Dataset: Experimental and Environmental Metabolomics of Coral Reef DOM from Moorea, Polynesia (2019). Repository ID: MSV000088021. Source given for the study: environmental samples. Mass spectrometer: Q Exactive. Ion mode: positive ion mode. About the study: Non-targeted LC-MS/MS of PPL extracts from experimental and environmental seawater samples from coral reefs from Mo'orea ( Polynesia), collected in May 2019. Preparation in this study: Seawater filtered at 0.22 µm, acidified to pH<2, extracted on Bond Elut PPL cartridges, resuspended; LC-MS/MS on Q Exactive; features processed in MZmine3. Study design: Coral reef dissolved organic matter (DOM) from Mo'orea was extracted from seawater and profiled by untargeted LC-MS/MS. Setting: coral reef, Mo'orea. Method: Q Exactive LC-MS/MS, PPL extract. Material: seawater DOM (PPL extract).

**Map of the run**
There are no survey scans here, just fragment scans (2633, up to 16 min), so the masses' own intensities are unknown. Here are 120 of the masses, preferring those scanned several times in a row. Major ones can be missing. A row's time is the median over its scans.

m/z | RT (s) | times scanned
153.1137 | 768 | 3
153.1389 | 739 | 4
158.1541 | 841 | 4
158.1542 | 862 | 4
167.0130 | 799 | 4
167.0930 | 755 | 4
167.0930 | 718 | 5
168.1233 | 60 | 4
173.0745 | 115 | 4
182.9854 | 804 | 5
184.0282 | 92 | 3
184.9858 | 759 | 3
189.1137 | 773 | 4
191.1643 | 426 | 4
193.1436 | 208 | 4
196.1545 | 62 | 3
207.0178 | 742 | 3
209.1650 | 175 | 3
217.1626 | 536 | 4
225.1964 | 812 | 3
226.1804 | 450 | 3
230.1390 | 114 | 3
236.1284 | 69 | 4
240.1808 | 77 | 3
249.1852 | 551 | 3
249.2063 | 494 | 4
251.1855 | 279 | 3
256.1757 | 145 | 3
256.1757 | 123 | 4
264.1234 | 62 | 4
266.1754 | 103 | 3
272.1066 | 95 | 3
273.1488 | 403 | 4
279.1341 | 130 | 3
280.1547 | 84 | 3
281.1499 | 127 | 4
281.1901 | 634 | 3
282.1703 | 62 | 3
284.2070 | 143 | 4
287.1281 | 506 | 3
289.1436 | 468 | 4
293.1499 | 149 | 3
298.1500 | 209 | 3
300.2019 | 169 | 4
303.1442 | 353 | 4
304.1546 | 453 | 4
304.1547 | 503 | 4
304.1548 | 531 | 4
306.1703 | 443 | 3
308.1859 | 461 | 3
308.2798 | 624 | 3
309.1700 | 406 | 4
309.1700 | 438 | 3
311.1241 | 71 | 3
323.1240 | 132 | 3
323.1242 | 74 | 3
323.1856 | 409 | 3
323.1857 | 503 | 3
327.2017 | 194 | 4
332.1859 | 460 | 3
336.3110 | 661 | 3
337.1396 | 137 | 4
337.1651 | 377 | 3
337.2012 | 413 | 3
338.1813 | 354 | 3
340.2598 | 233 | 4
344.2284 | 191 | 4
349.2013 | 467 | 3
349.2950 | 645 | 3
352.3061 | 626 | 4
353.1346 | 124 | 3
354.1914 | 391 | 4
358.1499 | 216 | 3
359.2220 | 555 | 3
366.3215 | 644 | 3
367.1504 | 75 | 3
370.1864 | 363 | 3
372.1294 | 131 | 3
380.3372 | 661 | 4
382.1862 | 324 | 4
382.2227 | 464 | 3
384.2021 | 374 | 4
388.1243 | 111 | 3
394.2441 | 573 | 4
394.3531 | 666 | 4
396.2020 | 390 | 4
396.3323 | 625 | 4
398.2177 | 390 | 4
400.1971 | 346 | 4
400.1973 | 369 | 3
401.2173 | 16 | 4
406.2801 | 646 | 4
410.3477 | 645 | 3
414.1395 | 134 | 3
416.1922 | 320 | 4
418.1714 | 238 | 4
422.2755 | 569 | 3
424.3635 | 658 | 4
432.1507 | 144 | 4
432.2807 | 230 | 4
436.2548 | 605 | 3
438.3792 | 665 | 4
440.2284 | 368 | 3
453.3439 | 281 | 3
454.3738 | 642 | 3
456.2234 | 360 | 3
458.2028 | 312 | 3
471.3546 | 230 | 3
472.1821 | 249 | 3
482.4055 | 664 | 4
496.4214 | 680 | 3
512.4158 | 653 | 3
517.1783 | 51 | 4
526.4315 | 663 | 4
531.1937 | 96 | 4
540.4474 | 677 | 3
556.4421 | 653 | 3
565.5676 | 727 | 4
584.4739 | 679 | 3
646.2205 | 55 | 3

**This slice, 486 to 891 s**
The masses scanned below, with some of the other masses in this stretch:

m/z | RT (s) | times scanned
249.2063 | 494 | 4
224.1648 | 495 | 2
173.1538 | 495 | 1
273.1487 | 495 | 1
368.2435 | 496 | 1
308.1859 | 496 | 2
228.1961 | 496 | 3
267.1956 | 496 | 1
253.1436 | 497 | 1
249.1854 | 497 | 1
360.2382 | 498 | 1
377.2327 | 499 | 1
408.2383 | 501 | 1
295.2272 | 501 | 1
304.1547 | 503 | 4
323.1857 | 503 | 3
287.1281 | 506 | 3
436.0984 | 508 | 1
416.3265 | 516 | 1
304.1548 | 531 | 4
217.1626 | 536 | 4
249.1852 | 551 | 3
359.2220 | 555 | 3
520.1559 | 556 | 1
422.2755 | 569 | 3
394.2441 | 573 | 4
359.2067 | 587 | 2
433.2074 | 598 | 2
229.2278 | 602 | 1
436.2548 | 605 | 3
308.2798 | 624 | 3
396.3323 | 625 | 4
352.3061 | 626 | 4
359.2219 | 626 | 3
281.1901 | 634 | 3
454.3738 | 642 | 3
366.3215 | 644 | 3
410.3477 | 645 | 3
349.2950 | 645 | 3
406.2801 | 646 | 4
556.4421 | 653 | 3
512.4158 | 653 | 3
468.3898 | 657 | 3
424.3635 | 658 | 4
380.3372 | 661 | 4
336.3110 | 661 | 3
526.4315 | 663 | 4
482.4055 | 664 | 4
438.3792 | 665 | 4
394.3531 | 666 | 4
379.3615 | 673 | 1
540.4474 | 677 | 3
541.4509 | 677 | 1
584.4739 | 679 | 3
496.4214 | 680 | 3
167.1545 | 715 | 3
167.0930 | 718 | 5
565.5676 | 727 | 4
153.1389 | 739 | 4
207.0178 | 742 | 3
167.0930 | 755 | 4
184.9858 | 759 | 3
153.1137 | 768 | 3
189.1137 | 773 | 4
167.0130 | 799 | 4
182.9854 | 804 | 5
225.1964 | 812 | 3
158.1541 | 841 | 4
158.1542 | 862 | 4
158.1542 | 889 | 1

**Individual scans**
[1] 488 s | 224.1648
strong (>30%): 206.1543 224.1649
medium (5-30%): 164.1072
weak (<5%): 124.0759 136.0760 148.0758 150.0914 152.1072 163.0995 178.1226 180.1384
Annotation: Likely formula C13H21NO2 ([M+H]+, ion C13H22NO2+).
Fragment ions:
  224.1649 C13H22NO2+ (precursor)
  206.1543 C13H20NO+ (H2O lost)
  178.1226 C11H16NO+ (C2H6O lost)
  164.1072 C10H14NO+ (C3H8O lost)
  152.1072 C9H14NO+ (C4H8O lost)
  150.0914 C9H12NO+ (C4H10O lost)

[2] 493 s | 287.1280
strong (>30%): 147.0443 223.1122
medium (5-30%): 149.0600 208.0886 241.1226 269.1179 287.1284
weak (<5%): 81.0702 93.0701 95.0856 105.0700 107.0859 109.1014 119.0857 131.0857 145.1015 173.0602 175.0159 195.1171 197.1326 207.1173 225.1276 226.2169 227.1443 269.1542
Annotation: Ion formula C17H19O4+; adduct and structure open.
Fragment ions:
  287.1284 C17H19O4+ (precursor)
  269.1179 C17H17O3+ (H2O lost)
  241.1226 C16H17O2+ (CH2O2 lost)
  223.1122 C16H15O+ (CH2O2 + H2O lost)
  207.1173 C16H15+ (CH4O4 lost)
  195.1171 C15H15+ (C2H4O4 lost)
  149.0600 C9H9O2+ (C8H10O2 lost)
  147.0443 C9H7O2+ (C8H12O2 lost)

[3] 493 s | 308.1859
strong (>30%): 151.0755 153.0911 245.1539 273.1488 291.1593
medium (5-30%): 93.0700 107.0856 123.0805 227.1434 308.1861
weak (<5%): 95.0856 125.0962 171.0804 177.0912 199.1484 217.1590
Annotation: Likely formula C17H22O4 ([M+NH4]+, ion C17H26NO4+).
Fragment ions:
  308.1861 C17H26NO4+ (precursor)
  291.1593 C17H23O4+ (NH3 lost)
  273.1488 C17H21O3+ (H2O + NH3 lost)
  245.1539 C16H21O2+ (CH5NO2 lost)
  227.1434 C16H19O+
  177.0912 C11H13O2+ (C6H13NO2 lost)
  153.0911 C9H13O2+ (C8H13NO2 lost)
  151.0755 C9H11O2+ (C8H15NO2 lost)
  123.0805 C8H11O+ (C9H15NO3 lost)
  107.0856 C8H11+
  93.0700 C7H9+

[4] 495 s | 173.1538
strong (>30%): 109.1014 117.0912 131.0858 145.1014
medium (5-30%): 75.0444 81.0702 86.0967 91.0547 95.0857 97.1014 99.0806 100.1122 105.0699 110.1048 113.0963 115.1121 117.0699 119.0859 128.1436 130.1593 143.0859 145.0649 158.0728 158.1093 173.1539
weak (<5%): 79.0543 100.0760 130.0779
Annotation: Likely formula C10H20O2 ([M+H]+, ion C10H21O2+).
Fragment ions:
  173.1539 C10H21O2+ (precursor)
  117.0912 C6H13O2+ (C4H8 lost)
  115.1121 C7H15O+ (C3H6O lost)
  113.0963 C7H13O+ (C3H8O lost)
  109.1014 C8H13+
  99.0806 C6H11O+ (C4H10O lost)
  97.1014 C7H13+ (C3H8O2 lost)
  95.0857 C7H11+
  81.0702 C6H9+
  79.0543 C6H7+
  75.0444 C3H7O2+ (C7H14 lost)

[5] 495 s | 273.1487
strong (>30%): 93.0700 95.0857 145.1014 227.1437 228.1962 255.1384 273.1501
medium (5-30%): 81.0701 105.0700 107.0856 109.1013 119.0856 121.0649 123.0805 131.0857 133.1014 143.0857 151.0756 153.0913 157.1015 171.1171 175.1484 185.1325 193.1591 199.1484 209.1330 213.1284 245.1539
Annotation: Ion formula C17H21O3+; adduct and structure open.
Fragment ions:
  273.1501 C17H21O3+ (precursor)
  255.1384 C17H19O2+ (H2O lost)
  245.1539 C16H21O2+ (CO lost)
  227.1437 C16H19O+ (CH2O2 lost)
  213.1284 C15H17O+ (C2H4O2 lost)
  209.1330 C16H17+ (CH2O2 + H2O lost)
  199.1484 C15H19+ (C2H2O3 lost)
  185.1325 C14H17+ (C3H4O3 lost)
  175.1484 C13H19+ (C4H2O3 lost)
  171.1171 C13H15+ (C4H6O3 lost)
  157.1015 C12H13+ (C5H8O3 lost)
  153.0913 C9H13O2+ (C8H8O lost)
  151.0756 C9H11O2+ (C8H10O lost)
  145.1014 C11H13+ (C6H8O3 lost)
  143.0857 C11H11+ (C6H10O3 lost)
  133.1014 C10H13+ (C7H8O3 lost)
  131.0857 C10H11+ (C7H10O3 lost)
  123.0805 C8H11O+ (C9H10O2 lost)
  121.0649 C8H9O+ (C9H12O2 lost)
  119.0856 C9H11+ (C8H10O3 lost)
  109.1013 C8H13+ (C9H8O3 lost)
  107.0856 C8H11+ (C9H10O3 lost)
  105.0700 C8H9+ (C9H12O3 lost)
  95.0857 C7H11+ (C10H10O3 lost)
  93.0700 C7H9+ (C10H12O3 lost)
  81.0701 C6H9+ (C11H12O3 lost)

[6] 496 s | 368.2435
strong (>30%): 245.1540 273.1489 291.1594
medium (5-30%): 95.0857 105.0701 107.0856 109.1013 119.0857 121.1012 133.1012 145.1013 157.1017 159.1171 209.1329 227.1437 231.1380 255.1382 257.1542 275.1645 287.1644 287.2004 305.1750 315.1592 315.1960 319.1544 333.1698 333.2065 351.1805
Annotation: Likely formula C20H30O5 ([M+NH4]+, ion C20H34NO5+).
Fragment ions:
  333.2065 C20H29O4+ (H2O + NH3 lost)
  315.1960 C20H27O3+ (2 H2O + NH3 lost)
  305.1750 C18H25O4+
  291.1594 C17H23O4+
  287.2004 C19H27O2+
  287.1644 C18H23O3+
  275.1645 C17H23O3+
  273.1489 C17H21O3+
  257.1542 C17H21O2+
  255.1382 C17H19O2+
  159.1171 C12H15+
  157.1017 C12H13+
  145.1013 C11H13+
  133.1012 C10H13+
  121.1012 C9H13+
  119.0857 C9H11+
  109.1013 C8H13+
  107.0856 C8H11+
  105.0701 C8H9+
  95.0857 C7H11+

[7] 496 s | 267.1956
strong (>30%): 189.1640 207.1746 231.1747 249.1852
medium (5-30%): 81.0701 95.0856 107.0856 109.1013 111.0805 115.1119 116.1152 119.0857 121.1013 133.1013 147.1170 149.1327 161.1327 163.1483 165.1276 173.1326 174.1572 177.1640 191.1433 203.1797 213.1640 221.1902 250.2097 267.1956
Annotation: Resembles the [M+H-H2O]+ spectrum of 12,15-dihydroxy-7-methyl-8-oxabicyclo[11.3.0]hexadeca-2,10-dien-9-one (CC1CCCC=CC2CC(O)CC2C(O)C=CC(=O)O1, m/z 263.1642); the precursor differs by +H4. 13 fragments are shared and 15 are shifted. That gives C16H27O3+. Treat the relationship as a lead only.
Fragment ions:
  267.1956 C16H27O3+ (precursor)
  249.1852 C16H25O2+ (H2O lost)
  231.1747 C16H23O+ (2 H2O lost)
  221.1902 C15H25O+ (CH2O2 lost)
  213.1640 C16H21+ (3 H2O lost)
  207.1746 C14H23O+ (C2H4O2 lost)
  203.1797 C15H23+ (CH2O2 + H2O lost)
  189.1640 C14H21+ (C2H6O3 lost)
  177.1640 C13H21+ (C3H6O3 lost)
  173.1326 C13H17+
  163.1483 C12H19+ (C4H8O3 lost)
  161.1327 C12H17+ (C4H10O3 lost)
  149.1327 C11H17+ (C5H10O3 lost)
  147.1170 C11H15+ (C5H12O3 lost)
  133.1013 C10H13+ (C6H14O3 lost)
  121.1013 C9H13+ (C7H14O3 lost)
  119.0857 C9H11+ (C7H16O3 lost)
  111.0805 C7H11O+ (C9H16O2 lost)
  109.1013 C8H13+ (C8H14O3 lost)
  107.0856 C8H11+ (C8H16O3 lost)
  95.0856 C7H11+ (C9H16O3 lost)
  81.0701 C6H9+ (C10H18O3 lost)

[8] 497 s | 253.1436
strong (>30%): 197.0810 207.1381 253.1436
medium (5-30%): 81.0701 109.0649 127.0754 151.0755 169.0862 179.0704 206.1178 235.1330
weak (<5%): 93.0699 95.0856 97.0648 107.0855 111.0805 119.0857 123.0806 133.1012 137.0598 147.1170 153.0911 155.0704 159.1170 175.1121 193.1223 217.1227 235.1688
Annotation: Likely formula C14H20O4 ([M+H]+, ion C14H21O4+).
Fragment ions:
  253.1436 C14H21O4+ (precursor)
  235.1330 C14H19O3+ (H2O lost)
  217.1227 C14H17O2+ (2 H2O lost)
  207.1381 C13H19O2+ (CH2O2 lost)
  197.0810 C10H13O4+ (C4H8 lost)
  179.0704 C10H11O3+ (C4H10O lost)
  169.0862 C9H13O3+ (C5H8O lost)
  151.0755 C9H11O2+ (C5H10O2 lost)
  127.0754 C7H11O2+ (C7H10O2 lost)
  111.0805 C7H11O+ (C7H10O3 lost)
  109.0649 C7H9O+ (C7H12O3 lost)
  81.0701 C6H9+ (C8H12O4 lost)

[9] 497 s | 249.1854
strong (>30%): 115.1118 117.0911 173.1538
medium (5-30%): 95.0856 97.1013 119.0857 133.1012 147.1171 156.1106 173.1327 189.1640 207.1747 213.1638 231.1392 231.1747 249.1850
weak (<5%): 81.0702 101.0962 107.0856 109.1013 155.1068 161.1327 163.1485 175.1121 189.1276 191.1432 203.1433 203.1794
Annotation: Ion formula C16H25O2+; adduct and structure open.
Fragment ions:
  249.1850 C16H25O2+ (precursor)
  231.1747 C16H23O+ (H2O lost)
  213.1638 C16H21+ (2 H2O lost)
  207.1747 C14H23O+ (C2H2O lost)
  203.1794 C15H23+ (CH2O2 lost)
  189.1640 C14H21+ (C2H4O2 lost)
  189.1276 C13H17O+ (C3H8O lost)
  173.1538 C10H21O2+ (C6H4 lost)
  173.1327 C13H17+ (C3H8O2 lost)
  163.1485 C12H19+ (C4H6O2 lost)
  147.1171 C11H15+ (C5H10O2 lost)
  133.1012 C10H13+ (C6H12O2 lost)
  119.0857 C9H11+ (C7H14O2 lost)
  117.0911 C6H13O2+ (C10H12 lost)
  115.1118 C7H15O+ (C9H10O lost)
  109.1013 C8H13+ (C8H12O2 lost)
  107.0856 C8H11+ (C8H14O2 lost)
  101.0962 C6H13O+ (C10H12O lost)
  97.1013 C7H13+ (C9H12O2 lost)
  95.0856 C7H11+ (C9H14O2 lost)

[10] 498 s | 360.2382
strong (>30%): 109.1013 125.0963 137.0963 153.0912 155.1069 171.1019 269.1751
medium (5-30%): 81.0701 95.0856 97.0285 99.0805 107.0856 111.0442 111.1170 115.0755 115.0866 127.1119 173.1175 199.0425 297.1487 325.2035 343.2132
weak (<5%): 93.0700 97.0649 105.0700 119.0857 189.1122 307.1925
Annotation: Likely formula C18H30O6 ([M+NH4]+, ion C18H34NO6+).
Fragment ions:
  269.1751 C15H25O4+ (C3H9NO2 lost)
  173.1175 C9H17O3+ (C9H17NO3 lost)
  171.1019 C9H15O3+ (C9H19NO3 lost)
  155.1069 C9H15O2+
  153.0912 C9H13O2+
  137.0963 C9H13O+
  127.1119 C8H15O+
  125.0963 C8H13O+
  115.0755 C6H11O2+
  111.1170 C8H15+
  111.0442 C6H7O2+
  109.1013 C8H13+
  107.0856 C8H11+
  105.0700 C8H9+
  99.0805 C6H11O+
  97.0649 C6H9O+
  97.0285 C5H5O2+
  95.0856 C7H11+
  93.0700 C7H9+
  81.0701 C6H9+

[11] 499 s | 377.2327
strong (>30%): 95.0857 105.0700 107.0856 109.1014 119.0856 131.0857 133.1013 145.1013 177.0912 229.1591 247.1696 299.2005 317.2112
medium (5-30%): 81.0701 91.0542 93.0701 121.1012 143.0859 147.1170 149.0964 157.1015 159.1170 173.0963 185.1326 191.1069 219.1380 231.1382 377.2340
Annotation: Likely formula C22H32O5 ([M+H]+, ion C22H33O5+).
Fragment ions:
  377.2340 C22H33O5+ (precursor)
  317.2112 C20H29O3+ (C2H4O2 lost)
  299.2005 C20H27O2+ (C2H6O3 lost)
  247.1696 C16H23O2+ (C6H10O3 lost)
  231.1382 C15H19O2+ (C7H14O3 lost)
  229.1591 C16H21O+ (C6H12O4 lost)
  219.1380 C14H19O2+ (C8H14O3 lost)
  191.1069 C12H15O2+ (C10H18O3 lost)
  185.1326 C14H17+ (C8H16O5 lost)
  177.0912 C11H13O2+
  173.0963 C12H13O+
  159.1170 C12H15+
  157.1015 C12H13+
  149.0964 C10H13O+
  147.1170 C11H15+
  145.1013 C11H13+
  143.0859 C11H11+
  133.1013 C10H13+
  131.0857 C10H11+
  121.1012 C9H13+
  119.0856 C9H11+
  109.1014 C8H13+
  107.0856 C8H11+
  105.0700 C8H9+
  95.0857 C7H11+
  93.0701 C7H9+
  91.0542 C7H7+
  81.0701 C6H9+

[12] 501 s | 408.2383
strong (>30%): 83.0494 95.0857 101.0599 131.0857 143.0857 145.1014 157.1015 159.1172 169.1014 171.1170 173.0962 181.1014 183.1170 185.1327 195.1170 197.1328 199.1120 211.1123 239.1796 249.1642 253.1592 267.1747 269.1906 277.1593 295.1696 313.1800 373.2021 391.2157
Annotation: Likely formula C22H30O6 ([M+NH4]+, ion C22H34NO6+).
Fragment ions:
  373.2021 C22H29O5+ (H2O + NH3 lost)
  313.1800 C20H25O3+
  295.1696 C20H23O2+
  277.1593 C20H21O+
  269.1906 C19H25O+ (C3H9NO5 lost)
  267.1747 C19H23O+
  249.1642 C19H21+
  239.1796 C18H23+ (C4H11NO6 lost)
  211.1123 C15H15O+
  199.1120 C14H15O+
  197.1328 C15H17+
  195.1170 C15H15+
  185.1327 C14H17+
  183.1170 C14H15+
  181.1014 C14H13+
  173.0962 C12H13O+
  171.1170 C13H15+
  169.1014 C13H13+
  159.1172 C12H15+
  157.1015 C12H13+
  145.1014 C11H13+
  143.0857 C11H11+
  131.0857 C10H11+
  101.0599 C5H9O2+
  95.0857 C7H11+
  83.0494 C5H7O+

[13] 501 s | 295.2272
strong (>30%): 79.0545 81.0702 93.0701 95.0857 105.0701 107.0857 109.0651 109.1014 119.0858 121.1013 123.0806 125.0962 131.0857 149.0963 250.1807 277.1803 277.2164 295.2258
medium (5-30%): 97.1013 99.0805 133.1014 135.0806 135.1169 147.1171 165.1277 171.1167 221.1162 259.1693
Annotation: Ion formula C18H31O3+; adduct and structure open.
Fragment ions:
  295.2258 C18H31O3+ (precursor)
  277.2164 C18H29O2+ (H2O lost)
  165.1277 C11H17O+ (C7H14O2 lost)
  149.0963 C10H13O+ (C8H18O2 lost)
  147.1171 C11H15+ (C7H16O3 lost)
  135.1169 C10H15+ (C8H16O3 lost)
  135.0806 C9H11O+ (C9H20O2 lost)
  133.1014 C10H13+ (C8H18O3 lost)
  131.0857 C10H11+
  125.0962 C8H13O+ (C10H18O2 lost)
  123.0806 C8H11O+ (C10H20O2 lost)
  121.1013 C9H13+ (C9H18O3 lost)
  119.0858 C9H11+ (C9H20O3 lost)
  109.1014 C8H13+ (C10H18O3 lost)
  109.0651 C7H9O+ (C11H22O2 lost)
  107.0857 C8H11+ (C10H20O3 lost)
  105.0701 C8H9+ (C10H22O3 lost)
  99.0805 C6H11O+ (C12H20O2 lost)
  97.1013 C7H13+ (C11H18O3 lost)
  95.0857 C7H11+
  93.0701 C7H9+
  81.0702 C6H9+
  79.0545 C6H7+

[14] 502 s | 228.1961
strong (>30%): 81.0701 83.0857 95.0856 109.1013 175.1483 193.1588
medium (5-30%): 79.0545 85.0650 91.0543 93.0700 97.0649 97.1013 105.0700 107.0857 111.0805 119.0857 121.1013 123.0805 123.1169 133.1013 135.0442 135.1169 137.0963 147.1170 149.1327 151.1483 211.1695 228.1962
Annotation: Ion formula C13H26NO2+; adduct and structure open.
Fragment ions:
  228.1962 C13H26NO2+ (precursor)
  211.1695 C13H23O2+ (NH3 lost)
  193.1588 C13H21O+ (H2O + NH3 lost)
  175.1483 C13H19+ (2 H2O + NH3 lost)
  151.1483 C11H19+ (C2H7NO2 lost)
  149.1327 C11H17+
  147.1170 C11H15+
  135.1169 C10H15+
  133.1013 C10H13+
  123.1169 C9H15+ (C4H11NO2 lost)
  123.0805 C8H11O+
  121.1013 C9H13+
  119.0857 C9H11+
  111.0805 C7H11O+ (C6H15NO lost)
  109.1013 C8H13+ (C5H13NO2 lost)
  107.0857 C8H11+
  105.0700 C8H9+
  97.1013 C7H13+ (C6H13NO2 lost)
  97.0649 C6H9O+ (C7H17NO lost)
  95.0856 C7H11+ (C6H15NO2 lost)
  93.0700 C7H9+
  91.0543 C7H7+
  85.0650 C5H9O+ (C8H17NO lost)
  83.0857 C6H11+ (C7H15NO2 lost)
  81.0701 C6H9+ (C7H17NO2 lost)
  79.0545 C6H7+

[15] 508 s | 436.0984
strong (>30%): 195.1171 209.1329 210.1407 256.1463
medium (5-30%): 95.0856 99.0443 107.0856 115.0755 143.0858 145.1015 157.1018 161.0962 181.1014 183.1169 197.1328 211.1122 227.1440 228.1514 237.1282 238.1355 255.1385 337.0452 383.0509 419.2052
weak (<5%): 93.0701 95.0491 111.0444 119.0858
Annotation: By mass alone: 157.1018 C12H13+, 145.1015 C11H13+, 143.0858 C11H11+, 115.0755 C6H11O2+, 107.0856 C8H11+, 99.0443 C5H7O2+, 95.0856 C7H11+. Tentative formulas, best first: C21H23ClNO5S+ 0.21.

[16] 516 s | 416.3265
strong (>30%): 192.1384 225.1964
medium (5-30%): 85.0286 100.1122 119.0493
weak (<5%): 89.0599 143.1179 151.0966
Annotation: By mass alone: 100.1122 C6H14N+, 85.0286 C4H5O2+. Tentative formulas, best first: C25H42N3O2+ 0.16.

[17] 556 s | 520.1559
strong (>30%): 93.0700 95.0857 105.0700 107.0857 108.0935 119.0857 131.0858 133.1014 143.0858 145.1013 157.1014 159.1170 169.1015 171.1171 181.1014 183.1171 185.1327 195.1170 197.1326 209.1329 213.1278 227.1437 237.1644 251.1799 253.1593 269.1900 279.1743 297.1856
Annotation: By mass alone: 171.1171 C13H15+, 169.1015 C13H13+, 159.1170 C12H15+, 157.1014 C12H13+, 145.1013 C11H13+, 143.0858 C11H11+, 133.1014 C10H13+, 131.0858 C10H11+, 119.0857 C9H11+, 107.0857 C8H11+, 105.0700 C8H9+, 95.0857 C7H11+, 93.0700 C7H9+.

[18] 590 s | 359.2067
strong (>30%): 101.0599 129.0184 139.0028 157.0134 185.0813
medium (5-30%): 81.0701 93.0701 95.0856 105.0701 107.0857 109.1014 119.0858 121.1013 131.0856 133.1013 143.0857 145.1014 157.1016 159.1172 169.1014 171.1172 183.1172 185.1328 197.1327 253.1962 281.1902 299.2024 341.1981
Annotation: Likely formula C18H30O7 ([M+H]+, ion C18H31O7+).
Fragment ions:
  197.1327 C15H17+
  185.1328 C14H17+
  185.0813 C9H13O4+ (C9H18O3 lost)
  183.1172 C14H15+
  171.1172 C13H15+
  169.1014 C13H13+
  159.1172 C12H15+
  157.1016 C12H13+
  157.0134 C6H5O5+
  145.1014 C11H13+
  143.0857 C11H11+
  133.1013 C10H13+
  131.0856 C10H11+
  129.0184 C5H5O4+
  121.1013 C9H13+
  119.0858 C9H11+
  109.1014 C8H13+
  107.0857 C8H11+
  105.0701 C8H9+
  101.0599 C5H9O2+
  95.0856 C7H11+
  93.0701 C7H9+
  81.0701 C6H9+

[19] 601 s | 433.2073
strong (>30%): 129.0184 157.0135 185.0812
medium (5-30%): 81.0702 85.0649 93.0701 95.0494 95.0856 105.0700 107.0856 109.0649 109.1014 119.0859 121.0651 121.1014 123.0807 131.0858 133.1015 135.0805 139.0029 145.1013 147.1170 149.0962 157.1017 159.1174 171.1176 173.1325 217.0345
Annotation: Likely formula C20H32O10 ([M+H]+, ion C20H33O10+). Likely class: Carboxylic acids and derivatives.
Fragment ions:
  217.0345 C8H9O7+
  185.0812 C9H13O4+
  173.1325 C13H17+
  171.1176 C13H15+
  159.1174 C12H15+
  157.1017 C12H13+
  157.0135 C6H5O5+
  149.0962 C10H13O+
  147.1170 C11H15+
  145.1013 C11H13+
  135.0805 C9H11O+
  133.1015 C10H13+
  131.0858 C10H11+
  129.0184 C5H5O4+
  123.0807 C8H11O+
  121.1014 C9H13+
  121.0651 C8H9O+
  119.0859 C9H11+
  109.1014 C8H13+
  109.0649 C7H9O+
  107.0856 C8H11+
  105.0700 C8H9+
  95.0856 C7H11+
  95.0494 C6H7O+
  93.0701 C7H9+
  85.0649 C5H9O+
  81.0702 C6H9+

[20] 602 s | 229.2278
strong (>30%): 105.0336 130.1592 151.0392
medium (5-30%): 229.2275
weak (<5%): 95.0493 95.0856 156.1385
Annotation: Likely formula C13H28N2O ([M+H]+, ion C13H29N2O+).

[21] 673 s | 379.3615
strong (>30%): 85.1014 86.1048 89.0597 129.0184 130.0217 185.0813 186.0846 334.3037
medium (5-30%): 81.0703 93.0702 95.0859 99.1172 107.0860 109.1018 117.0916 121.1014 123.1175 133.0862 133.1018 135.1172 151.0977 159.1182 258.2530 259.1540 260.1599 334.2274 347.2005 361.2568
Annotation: Ion formula C21H48NO4+; adduct and structure open. The selected precursor is its M+1 isotope peak.

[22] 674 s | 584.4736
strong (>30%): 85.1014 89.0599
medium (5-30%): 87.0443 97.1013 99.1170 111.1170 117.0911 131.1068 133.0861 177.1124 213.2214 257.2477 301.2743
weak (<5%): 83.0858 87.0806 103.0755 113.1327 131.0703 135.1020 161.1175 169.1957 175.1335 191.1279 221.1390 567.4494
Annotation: Tentatively CCCCCCCCOCCOCCOCCOCCOCCOCCOCCOCCOCCCCCC or a related isomer (C30H62O9, [M+NH4]+). Likely class: Organooxygen compounds.
Fragment ions:
  301.2743 C18H37O3+
  257.2477 C16H33O2+
  213.2214 C14H29O+
  177.1124 C8H17O4+
  175.1335 C9H19O3+
  133.0861 C6H13O3+
  131.1068 C7H15O2+
  117.0911 C6H13O2+
  111.1170 C8H15+
  103.0755 C5H11O2+
  99.1170 C7H15+
  97.1013 C7H13+
  89.0599 C4H9O2+
  87.0806 C5H11O+
  87.0443 C4H7O2+
  85.1014 C6H13+
  83.0858 C6H11+

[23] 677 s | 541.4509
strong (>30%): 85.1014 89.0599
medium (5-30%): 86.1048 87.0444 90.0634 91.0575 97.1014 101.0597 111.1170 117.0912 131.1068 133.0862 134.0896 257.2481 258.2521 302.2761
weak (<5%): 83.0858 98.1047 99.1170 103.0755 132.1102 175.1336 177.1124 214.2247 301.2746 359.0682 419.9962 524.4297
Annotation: Tentatively CCCCCCCCCCCCCCOCCOCCOCCOCCOCCOCCOCCO or a related isomer (C28H58O8, [M+NH4]+). The selected precursor is its M+1 isotope peak.

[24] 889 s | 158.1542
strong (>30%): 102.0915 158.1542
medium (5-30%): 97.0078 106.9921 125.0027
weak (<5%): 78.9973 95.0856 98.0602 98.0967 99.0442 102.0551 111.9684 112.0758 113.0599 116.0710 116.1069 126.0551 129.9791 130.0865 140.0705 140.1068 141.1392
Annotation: Likely formula C9H19NO ([M+H]+, ion C9H20NO+).

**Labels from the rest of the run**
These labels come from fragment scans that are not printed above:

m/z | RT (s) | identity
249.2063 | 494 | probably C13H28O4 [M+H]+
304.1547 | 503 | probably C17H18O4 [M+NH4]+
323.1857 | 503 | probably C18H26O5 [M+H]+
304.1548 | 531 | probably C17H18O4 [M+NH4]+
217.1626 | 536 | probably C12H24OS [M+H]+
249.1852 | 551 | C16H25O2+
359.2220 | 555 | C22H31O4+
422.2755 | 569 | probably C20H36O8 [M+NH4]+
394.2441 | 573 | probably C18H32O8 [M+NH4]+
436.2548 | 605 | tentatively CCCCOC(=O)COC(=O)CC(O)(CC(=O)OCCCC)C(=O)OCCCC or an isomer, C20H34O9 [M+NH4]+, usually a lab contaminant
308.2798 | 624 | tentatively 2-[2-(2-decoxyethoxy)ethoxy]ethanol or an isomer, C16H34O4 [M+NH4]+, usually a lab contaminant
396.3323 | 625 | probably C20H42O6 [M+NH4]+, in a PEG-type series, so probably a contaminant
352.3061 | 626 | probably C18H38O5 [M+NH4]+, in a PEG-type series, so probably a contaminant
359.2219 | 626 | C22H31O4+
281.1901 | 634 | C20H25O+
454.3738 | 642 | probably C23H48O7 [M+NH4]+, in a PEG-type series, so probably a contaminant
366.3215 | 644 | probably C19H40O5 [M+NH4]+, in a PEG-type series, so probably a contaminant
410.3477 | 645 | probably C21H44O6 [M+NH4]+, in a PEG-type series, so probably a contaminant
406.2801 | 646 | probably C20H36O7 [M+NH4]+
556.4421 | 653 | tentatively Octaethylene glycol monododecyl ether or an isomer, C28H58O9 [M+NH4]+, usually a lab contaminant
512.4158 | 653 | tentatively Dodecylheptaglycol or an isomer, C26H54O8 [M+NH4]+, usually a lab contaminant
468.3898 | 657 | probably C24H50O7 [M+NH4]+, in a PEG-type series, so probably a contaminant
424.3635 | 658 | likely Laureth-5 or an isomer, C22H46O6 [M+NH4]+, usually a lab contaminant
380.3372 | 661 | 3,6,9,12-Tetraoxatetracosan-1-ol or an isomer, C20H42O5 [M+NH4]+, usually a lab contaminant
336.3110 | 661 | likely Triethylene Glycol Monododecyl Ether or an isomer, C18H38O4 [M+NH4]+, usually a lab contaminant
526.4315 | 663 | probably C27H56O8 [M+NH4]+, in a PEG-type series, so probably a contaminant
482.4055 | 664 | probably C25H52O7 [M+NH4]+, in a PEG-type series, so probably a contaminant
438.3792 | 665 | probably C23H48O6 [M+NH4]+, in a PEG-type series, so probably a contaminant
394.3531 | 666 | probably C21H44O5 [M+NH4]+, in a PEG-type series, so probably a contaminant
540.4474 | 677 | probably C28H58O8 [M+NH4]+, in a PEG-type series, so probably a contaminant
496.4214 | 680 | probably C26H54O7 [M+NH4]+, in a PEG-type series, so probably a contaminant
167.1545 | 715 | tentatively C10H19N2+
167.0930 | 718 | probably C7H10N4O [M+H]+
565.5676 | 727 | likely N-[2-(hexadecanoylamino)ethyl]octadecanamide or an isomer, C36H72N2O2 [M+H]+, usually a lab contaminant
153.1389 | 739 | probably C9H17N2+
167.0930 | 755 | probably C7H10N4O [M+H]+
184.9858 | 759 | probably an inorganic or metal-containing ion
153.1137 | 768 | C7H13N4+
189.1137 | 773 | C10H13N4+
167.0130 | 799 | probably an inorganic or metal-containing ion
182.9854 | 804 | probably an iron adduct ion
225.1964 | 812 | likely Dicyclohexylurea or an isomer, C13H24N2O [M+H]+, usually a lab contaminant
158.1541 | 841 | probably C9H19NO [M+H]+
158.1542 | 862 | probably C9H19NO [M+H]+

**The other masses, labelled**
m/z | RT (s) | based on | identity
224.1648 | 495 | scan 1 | probably C13H21NO2 [M+H]+
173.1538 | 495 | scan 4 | probably C10H20O2 [M+H]+
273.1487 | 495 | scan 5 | C17H21O3+
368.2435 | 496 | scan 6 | probably C20H30O5 [M+NH4]+
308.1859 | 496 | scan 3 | probably C17H22O4 [M+NH4]+
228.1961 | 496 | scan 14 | C13H26NO2+
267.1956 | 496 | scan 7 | C16H27O3+
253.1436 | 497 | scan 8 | probably C14H20O4 [M+H]+
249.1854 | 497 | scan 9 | C16H25O2+
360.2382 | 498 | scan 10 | probably C18H30O6 [M+NH4]+
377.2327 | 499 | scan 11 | probably C22H32O5 [M+H]+
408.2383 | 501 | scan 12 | probably C22H30O6 [M+NH4]+
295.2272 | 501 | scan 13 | C18H31O3+
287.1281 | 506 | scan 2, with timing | probably [M+H]+ of the molecule that gives 304.1547 (C17H18O4)
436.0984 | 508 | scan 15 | no label
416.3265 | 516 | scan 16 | no label
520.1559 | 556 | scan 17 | no label
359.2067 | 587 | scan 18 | probably C18H30O7 [M+H]+
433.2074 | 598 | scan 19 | probably C20H32O10 [M+H]+
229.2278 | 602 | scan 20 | probably C13H28N2O [M+H]+
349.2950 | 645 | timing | probably [M+H]+ of the molecule that gives 366.3215 (C19H40O5), in a PEG-type series, so probably a contaminant
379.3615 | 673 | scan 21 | perhaps an isotope peak of C21H48NO4+
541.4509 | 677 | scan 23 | perhaps an isotope peak of C28H62NO8+
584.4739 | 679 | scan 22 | tentatively CCCCCCCCOCCOCCOCCOCCOCCOCCOCCOCCOCCCCCC or an isomer, C30H62O9 [M+NH4]+, usually a lab contaminant
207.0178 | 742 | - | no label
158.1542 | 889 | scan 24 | probably C9H19NO [M+H]+

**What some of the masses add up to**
- At 503 s, 2 masses probably come from one molecule, C17H18O4: 304.1547 [M+NH4]+ and 287.1281 [M+H]+.
- At 644 s, 2 masses probably come from one molecule, C19H40O5, in a PEG-type series, so probably a contaminant: 366.3215 [M+NH4]+ and 349.2950 [M+H]+.